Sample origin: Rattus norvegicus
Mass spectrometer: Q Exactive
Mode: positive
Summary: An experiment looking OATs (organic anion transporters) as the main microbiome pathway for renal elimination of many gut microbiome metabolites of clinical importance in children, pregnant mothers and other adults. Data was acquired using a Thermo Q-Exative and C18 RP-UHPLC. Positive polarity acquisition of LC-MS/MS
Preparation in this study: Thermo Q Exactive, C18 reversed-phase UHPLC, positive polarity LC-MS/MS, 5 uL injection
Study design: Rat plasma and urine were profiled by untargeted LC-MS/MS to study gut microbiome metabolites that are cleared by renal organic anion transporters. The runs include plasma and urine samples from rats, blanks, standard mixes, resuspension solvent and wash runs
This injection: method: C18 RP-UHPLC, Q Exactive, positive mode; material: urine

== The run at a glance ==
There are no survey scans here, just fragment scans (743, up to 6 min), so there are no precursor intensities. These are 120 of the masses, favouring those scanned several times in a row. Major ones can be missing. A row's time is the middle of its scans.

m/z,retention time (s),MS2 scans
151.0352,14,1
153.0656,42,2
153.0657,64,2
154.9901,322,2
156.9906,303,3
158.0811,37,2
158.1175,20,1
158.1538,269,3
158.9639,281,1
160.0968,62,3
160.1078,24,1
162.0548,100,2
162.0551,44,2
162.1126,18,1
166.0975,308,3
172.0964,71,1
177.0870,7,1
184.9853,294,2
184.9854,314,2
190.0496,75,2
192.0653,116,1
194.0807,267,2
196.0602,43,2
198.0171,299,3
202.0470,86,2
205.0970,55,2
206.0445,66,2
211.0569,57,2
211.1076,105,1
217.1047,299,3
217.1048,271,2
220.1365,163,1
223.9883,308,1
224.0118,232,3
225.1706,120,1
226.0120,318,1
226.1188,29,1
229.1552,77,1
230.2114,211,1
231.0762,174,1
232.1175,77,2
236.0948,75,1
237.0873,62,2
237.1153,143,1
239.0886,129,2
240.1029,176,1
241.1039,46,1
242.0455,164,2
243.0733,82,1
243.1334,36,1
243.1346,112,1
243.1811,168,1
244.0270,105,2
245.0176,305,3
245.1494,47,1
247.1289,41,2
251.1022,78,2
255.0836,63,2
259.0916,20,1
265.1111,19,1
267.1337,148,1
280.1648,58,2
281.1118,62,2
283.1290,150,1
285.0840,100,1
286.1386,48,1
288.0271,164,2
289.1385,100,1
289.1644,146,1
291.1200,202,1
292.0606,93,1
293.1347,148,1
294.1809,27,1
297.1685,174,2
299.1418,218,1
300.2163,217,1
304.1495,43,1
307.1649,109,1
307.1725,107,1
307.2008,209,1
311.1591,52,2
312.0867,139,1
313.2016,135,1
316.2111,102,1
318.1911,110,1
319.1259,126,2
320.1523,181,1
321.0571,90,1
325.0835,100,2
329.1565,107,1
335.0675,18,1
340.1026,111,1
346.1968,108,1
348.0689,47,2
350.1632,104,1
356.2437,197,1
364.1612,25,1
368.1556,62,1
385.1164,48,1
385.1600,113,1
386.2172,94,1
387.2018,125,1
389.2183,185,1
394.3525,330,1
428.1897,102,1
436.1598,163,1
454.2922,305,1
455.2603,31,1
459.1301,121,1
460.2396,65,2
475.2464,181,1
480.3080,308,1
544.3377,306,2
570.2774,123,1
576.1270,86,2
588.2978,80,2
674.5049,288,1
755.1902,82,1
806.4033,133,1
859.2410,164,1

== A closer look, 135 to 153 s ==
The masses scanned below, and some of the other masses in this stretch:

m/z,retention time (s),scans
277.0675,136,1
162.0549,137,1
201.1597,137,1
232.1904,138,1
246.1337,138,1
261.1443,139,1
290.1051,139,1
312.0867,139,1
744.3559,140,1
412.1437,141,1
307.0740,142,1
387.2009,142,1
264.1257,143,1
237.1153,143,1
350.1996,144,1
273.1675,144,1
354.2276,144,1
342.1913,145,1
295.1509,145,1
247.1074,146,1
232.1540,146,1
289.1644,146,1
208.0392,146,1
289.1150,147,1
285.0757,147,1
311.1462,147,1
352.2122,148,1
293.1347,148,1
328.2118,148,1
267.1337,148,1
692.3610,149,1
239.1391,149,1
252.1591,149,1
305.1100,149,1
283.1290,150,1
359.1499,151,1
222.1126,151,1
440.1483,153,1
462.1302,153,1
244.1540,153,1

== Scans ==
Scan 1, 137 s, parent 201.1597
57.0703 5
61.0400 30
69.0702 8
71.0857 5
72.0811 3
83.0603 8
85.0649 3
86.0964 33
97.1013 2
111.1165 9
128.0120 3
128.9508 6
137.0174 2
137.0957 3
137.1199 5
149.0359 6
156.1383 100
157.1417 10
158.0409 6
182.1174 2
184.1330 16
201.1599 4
Assigned ions: 184.1330 C10H18NO2+, 156.1383 C9H18NO+, 111.1165 C8H15+, 86.0964 C5H12N+. Ion C10H21N2O2+, likely [M+H]+ of C10H20N2O2; structure open.

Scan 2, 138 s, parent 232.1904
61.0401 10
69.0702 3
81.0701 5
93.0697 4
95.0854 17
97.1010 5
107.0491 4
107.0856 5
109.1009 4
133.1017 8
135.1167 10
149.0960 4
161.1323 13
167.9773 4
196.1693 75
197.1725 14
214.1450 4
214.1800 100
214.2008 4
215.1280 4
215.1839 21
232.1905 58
Fragments: 214.1800 C12H24NO2+, 196.1693 C12H22NO+, 161.1323 C12H17+, 95.0854 C7H11+. Ion C12H26NO3+, likely [M+H]+ of C12H25NO3; structure open.

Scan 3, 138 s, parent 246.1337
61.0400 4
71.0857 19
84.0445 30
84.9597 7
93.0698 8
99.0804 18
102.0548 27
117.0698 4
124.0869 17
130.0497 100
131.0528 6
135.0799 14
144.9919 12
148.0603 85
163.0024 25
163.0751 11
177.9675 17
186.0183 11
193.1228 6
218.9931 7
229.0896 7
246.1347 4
Ion C11H20NO5+, likely [M+H]+ of C11H19NO5; structure open. Likely class: Carboxylic acids and derivatives.
Ranked candidates for C11H19NO5 [M+H]+: 15% Glu-C6:0, CCCCCC(=O)NC(CCC(=O)O)C(=O)O; 85% something else

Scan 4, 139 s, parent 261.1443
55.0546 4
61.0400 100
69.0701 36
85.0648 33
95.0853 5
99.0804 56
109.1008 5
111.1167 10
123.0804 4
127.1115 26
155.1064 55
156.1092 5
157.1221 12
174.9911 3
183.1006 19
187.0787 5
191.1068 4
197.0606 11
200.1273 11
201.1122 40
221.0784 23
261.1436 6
Fragment formulas: 201.1122 C10H17O4+, 155.1064 C9H15O2+, 127.1115 C8H15O+, 99.0804 C6H11O+, 85.0648 C5H9O+, 69.0701 C5H9+. Ion C11H21N2O5+, likely [M+H]+ of C11H20N2O5; structure open.

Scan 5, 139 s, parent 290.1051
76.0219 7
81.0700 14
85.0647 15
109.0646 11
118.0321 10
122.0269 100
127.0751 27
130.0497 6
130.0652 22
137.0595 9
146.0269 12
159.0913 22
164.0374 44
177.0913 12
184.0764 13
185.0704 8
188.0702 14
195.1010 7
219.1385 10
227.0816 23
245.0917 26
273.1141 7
Ion C12H20NO5S+, likely [M+H]+ of C12H19NO5S; structure open.

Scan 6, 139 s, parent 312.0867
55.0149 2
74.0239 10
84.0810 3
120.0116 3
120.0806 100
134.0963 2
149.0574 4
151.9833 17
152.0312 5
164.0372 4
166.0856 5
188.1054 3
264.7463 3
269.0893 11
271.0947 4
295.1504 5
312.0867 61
Comes out with scan 5, and together they fit one molecule, C12H19NO5S, as [M+H]+ there and [M+Na]+ here. That would make the ion C12H19NNaO5S+.

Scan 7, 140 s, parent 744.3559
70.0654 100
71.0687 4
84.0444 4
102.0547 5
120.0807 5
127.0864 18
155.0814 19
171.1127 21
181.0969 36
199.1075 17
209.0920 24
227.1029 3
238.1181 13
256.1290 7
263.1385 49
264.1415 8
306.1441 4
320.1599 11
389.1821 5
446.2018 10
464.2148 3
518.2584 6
Fragments with one fitting formula: 171.1127 C8H15N2O2+, 155.0814 C7H11N2O2+, 127.0864 C6H11N2O+, 70.0654 C4H8N+. Possible markers: 70.0654 (proline immonium).

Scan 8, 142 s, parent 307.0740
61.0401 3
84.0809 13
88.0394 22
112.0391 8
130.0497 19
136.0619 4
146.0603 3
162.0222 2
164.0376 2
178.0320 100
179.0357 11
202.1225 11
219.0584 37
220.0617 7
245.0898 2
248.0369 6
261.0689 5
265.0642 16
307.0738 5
Assigned ions: 219.0584 C11H11N2OS+, 178.0320 C9H8NOS+. Ion C14H15N2O4S+, likely [M+H]+ of C14H14N2O4S; structure open.

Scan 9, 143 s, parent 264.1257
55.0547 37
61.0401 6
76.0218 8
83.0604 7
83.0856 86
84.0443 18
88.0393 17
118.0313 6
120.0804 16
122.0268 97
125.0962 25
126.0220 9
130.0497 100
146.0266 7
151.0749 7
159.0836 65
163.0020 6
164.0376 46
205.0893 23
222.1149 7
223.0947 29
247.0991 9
Fragment formulas: 130.0497 C5H8NO3+, 122.0268 C3H8NO2S+, 83.0856 C6H11+. Ion C11H22NO4S+, likely [M+H]+ of C11H21NO4S; structure open. Likely class: Carboxylic acids and derivatives.

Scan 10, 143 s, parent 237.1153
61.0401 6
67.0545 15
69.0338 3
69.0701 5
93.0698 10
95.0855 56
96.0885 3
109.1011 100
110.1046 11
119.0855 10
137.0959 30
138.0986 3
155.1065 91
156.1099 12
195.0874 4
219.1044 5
The ion is C10H21O4S+.

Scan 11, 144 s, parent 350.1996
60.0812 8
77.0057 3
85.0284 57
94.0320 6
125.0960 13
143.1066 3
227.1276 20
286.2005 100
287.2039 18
Best ion formula, uncertain: C16H32NO5S+.

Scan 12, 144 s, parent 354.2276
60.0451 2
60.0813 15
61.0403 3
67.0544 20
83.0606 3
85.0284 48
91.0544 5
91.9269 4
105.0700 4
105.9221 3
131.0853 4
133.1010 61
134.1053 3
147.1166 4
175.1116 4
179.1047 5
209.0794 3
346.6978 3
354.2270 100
Assigned ions: 147.1166 C11H15+, 133.1010 C10H13+, 91.0544 C7H7+, 85.0284 C4H5O2+, 67.0544 C5H7+, 60.0813 C3H10N+. acylcarnitine; CAR 12:3;O; C19H31NO5; [M+H]+.

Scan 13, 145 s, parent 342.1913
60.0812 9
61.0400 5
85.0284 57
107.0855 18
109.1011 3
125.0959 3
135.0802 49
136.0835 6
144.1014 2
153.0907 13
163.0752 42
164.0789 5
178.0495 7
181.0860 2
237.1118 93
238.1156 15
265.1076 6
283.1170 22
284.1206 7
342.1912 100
CAR 10:3;O2, C17H27NO6, [M+H]+; acylcarnitine by its class-specific fragments. Only the carbons, unsaturation and extra oxygens of the chain are known.

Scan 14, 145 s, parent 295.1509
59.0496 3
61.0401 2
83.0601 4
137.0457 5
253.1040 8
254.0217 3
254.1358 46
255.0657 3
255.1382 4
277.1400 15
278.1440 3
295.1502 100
Losses from the precursor: H2O to 277.1400, C3H6 to 253.1040. Fragments with one fitting formula: 137.0457 C5H5N4O+, 83.0601 C4H7N2+, 59.0496 C3H7O+.

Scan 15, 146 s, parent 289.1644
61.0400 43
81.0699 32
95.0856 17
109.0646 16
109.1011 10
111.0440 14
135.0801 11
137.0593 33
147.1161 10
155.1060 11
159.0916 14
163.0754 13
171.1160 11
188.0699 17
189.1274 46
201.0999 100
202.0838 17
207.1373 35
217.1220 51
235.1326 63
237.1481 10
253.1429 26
Ion C14H25O6+, likely [M+H]+ of C14H24O6; structure open.

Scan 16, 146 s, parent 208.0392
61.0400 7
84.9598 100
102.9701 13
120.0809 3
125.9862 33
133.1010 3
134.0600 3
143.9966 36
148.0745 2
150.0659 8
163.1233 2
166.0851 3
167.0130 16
Reads as calcium adduct ion (CaC7H10N3O2+).

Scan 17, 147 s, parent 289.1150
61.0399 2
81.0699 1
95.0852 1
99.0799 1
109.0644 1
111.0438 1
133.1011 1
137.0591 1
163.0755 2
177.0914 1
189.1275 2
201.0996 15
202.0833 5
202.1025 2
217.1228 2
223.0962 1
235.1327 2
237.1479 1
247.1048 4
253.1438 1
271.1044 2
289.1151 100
Ion C13H18N2NaO4+, likely [M+Na]+ of C13H18N2O4; structure open. Another ion of the same compound would help confirm this.

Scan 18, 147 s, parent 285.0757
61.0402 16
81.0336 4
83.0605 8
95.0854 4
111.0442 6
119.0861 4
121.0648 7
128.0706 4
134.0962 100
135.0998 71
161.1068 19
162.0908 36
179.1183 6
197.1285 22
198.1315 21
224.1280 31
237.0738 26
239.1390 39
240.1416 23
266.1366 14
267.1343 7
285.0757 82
Fragments with one fitting formula: 134.0962 C9H12N+, 121.0648 C8H9O+, 111.0442 C6H7O2+, 83.0605 C4H7N2+.

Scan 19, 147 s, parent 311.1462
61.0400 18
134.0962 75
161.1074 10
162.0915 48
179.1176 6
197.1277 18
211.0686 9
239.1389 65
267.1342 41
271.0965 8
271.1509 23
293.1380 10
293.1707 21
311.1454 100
Comes out with scan 15, and together they fit one molecule, C14H24O6, as [M+H]+ there and [M+Na]+ here. That would make the ion C14H24NaO6+.

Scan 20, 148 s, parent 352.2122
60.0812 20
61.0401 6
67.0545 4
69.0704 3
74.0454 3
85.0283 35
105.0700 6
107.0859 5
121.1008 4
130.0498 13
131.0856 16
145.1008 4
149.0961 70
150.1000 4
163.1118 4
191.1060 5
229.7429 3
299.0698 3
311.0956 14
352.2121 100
Best ion formula, uncertain: C19H30NO5+. This scan alone may not settle the call.

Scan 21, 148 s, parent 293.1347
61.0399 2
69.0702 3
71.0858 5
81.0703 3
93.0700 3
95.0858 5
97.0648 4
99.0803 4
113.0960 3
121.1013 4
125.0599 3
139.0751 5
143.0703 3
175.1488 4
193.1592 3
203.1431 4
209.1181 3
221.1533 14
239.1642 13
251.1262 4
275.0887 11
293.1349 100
Fragments with one fitting formula: 121.1013 C9H13+, 99.0803 C6H11O+, 97.0648 C6H9O+, 95.0858 C7H11+, 71.0858 C5H11+.

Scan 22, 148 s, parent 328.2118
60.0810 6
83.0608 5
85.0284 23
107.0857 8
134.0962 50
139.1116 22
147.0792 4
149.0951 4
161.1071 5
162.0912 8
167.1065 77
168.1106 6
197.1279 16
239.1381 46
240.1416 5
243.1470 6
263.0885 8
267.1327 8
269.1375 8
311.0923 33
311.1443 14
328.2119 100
The ion is C17H30NO5+. Likely class: Fatty Acyls. This scan alone may not settle the call.

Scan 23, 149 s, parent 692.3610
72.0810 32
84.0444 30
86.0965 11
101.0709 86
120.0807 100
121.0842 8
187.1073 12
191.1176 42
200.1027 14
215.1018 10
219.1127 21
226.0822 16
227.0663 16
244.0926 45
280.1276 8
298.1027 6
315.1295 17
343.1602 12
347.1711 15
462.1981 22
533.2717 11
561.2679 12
Ion C32H50N7O10+, likely [M+H]+ of C32H49N7O10; structure open.
Ranked candidates for C32H49N7O10 [M+H]+: 8% CCC(C)C(NC(=O)C(CCC(N)=O)NC(=O)C(C)NC(=O)C(Cc1ccccc1)NC(=O)C(NC(=O)C(N)CC(=O)O)C(C)C)C(=O)O (in silico); 6% CC(C)CC(N)C(=O)NC(CCC(=O)O)C(=O)NC(C(=O)NC(Cc1ccccc1)C(=O)NC(CCC(N)=O)C(=O)NCC(=O)O)C(C)C; 86% something else

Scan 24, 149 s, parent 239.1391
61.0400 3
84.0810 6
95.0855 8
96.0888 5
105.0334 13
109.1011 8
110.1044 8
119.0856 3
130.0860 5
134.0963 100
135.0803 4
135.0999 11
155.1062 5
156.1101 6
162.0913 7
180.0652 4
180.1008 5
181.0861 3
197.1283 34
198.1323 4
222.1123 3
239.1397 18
Ion C12H19N2O3+, likely [M+H]+ of C12H18N2O3; structure open. This scan alone may not settle the call.
Ranked candidates for C12H18N2O3 [M+H]+: 12% CC(=O)NC(CCCCn1cccc1)C(=O)O (in silico); 5% CC(=O)c1cccn1CCCCC(N)C(=O)O (in silico); 83% something else

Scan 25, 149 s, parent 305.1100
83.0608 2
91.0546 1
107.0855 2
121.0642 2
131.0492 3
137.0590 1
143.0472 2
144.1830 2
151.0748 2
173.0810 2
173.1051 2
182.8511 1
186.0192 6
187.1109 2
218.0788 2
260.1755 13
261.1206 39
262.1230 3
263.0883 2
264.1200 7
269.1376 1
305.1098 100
Best ion formula, uncertain: C13H18N2NaO5+. This scan alone may not settle the call.

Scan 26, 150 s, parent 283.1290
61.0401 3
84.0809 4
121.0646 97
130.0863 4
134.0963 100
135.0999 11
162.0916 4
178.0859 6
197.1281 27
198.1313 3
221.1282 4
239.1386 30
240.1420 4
Best ion formula, uncertain: C13H19N2O5+. Another ion of the same compound would help confirm this.

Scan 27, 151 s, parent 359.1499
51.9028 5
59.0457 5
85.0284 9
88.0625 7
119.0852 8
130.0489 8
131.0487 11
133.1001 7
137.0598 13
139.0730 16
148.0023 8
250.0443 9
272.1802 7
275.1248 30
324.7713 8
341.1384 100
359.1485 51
Losses from the precursor: H2O to 341.1384. Fragments with one fitting formula: 137.0598 C8H9O2+, 119.0852 C9H11+, 85.0284 C4H5O2+.

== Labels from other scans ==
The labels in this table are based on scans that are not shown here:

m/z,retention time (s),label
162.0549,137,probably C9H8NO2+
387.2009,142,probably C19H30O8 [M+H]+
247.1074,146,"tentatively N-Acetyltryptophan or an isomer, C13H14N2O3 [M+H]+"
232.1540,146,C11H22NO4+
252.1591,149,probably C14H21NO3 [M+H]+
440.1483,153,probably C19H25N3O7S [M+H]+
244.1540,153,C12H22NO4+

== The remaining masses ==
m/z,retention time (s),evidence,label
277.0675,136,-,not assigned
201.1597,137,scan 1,probably C10H20N2O2 [M+H]+
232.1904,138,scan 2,probably C12H25NO3 [M+H]+
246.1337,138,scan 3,probably C11H19NO5 [M+H]+
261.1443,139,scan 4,probably C11H20N2O5 [M+H]+
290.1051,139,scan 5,probably C12H19NO5S [M+H]+
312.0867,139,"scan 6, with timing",probably [M+Na]+ of the molecule that gives 290.1051 (C12H19NO5S)
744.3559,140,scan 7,not assigned
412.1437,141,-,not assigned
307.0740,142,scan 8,probably C14H14N2O4S [M+H]+
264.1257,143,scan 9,probably C11H21NO4S [M+H]+
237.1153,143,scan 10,C10H21O4S+
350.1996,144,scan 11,tentatively C16H32NO5S+
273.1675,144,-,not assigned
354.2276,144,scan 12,"CAR 12:3;O, C19H31NO5 [M+H]+"
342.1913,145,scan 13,"CAR 10:3;O2, C17H27NO6 [M+H]+"
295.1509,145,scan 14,not assigned
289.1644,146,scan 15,probably C14H24O6 [M+H]+
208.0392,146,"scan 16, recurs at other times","probably a calcium adduct ion (perhaps background, or a peak's tail)"
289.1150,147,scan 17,probably C13H18N2O4 [M+Na]+
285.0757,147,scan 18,not assigned
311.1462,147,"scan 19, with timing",probably [M+Na]+ of the molecule that gives 289.1644 (C14H24O6)
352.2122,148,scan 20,tentatively C19H30NO5+
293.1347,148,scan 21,not assigned
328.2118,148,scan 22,probably C17H30NO5+
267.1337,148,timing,probably [M+H]+ of the molecule that gives 289.1150 (C13H18N2O4)
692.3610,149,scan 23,probably C32H49N7O10 [M+H]+
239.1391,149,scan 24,probably C12H18N2O3 [M+H]+
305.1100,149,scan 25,tentatively C13H18N2NaO5+
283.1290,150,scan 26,tentatively C13H19N2O5+
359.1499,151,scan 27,not assigned
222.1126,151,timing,probably [M+H-NH3]+ of the molecule that gives 239.1391 (C12H18N2O3)
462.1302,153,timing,probably [M+Na]+ of the molecule that gives 440.1483 (C19H25N3O7S)

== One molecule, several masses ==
- At 139 s, 2 masses probably come from one molecule, C12H19NO5S: 290.1051 [M+H]+ and 312.0867 [M+Na]+.
- At 146 s, 2 masses probably come from one molecule, C14H24O6: 289.1644 [M+H]+ and 311.1462 [M+Na]+.
- At 147 s, 2 masses probably come from one molecule, C13H18N2O4: 289.1150 [M+Na]+ and 267.1337 [M+H]+.
- At 149 s, 2 masses probably come from one molecule, C12H18N2O3: 239.1391 [M+H]+ and 222.1126 [M+H-NH3]+.
- At 153 s, 2 masses probably come from one molecule, C19H25N3O7S: 440.1483 [M+H]+ and 462.1302 [M+Na]+.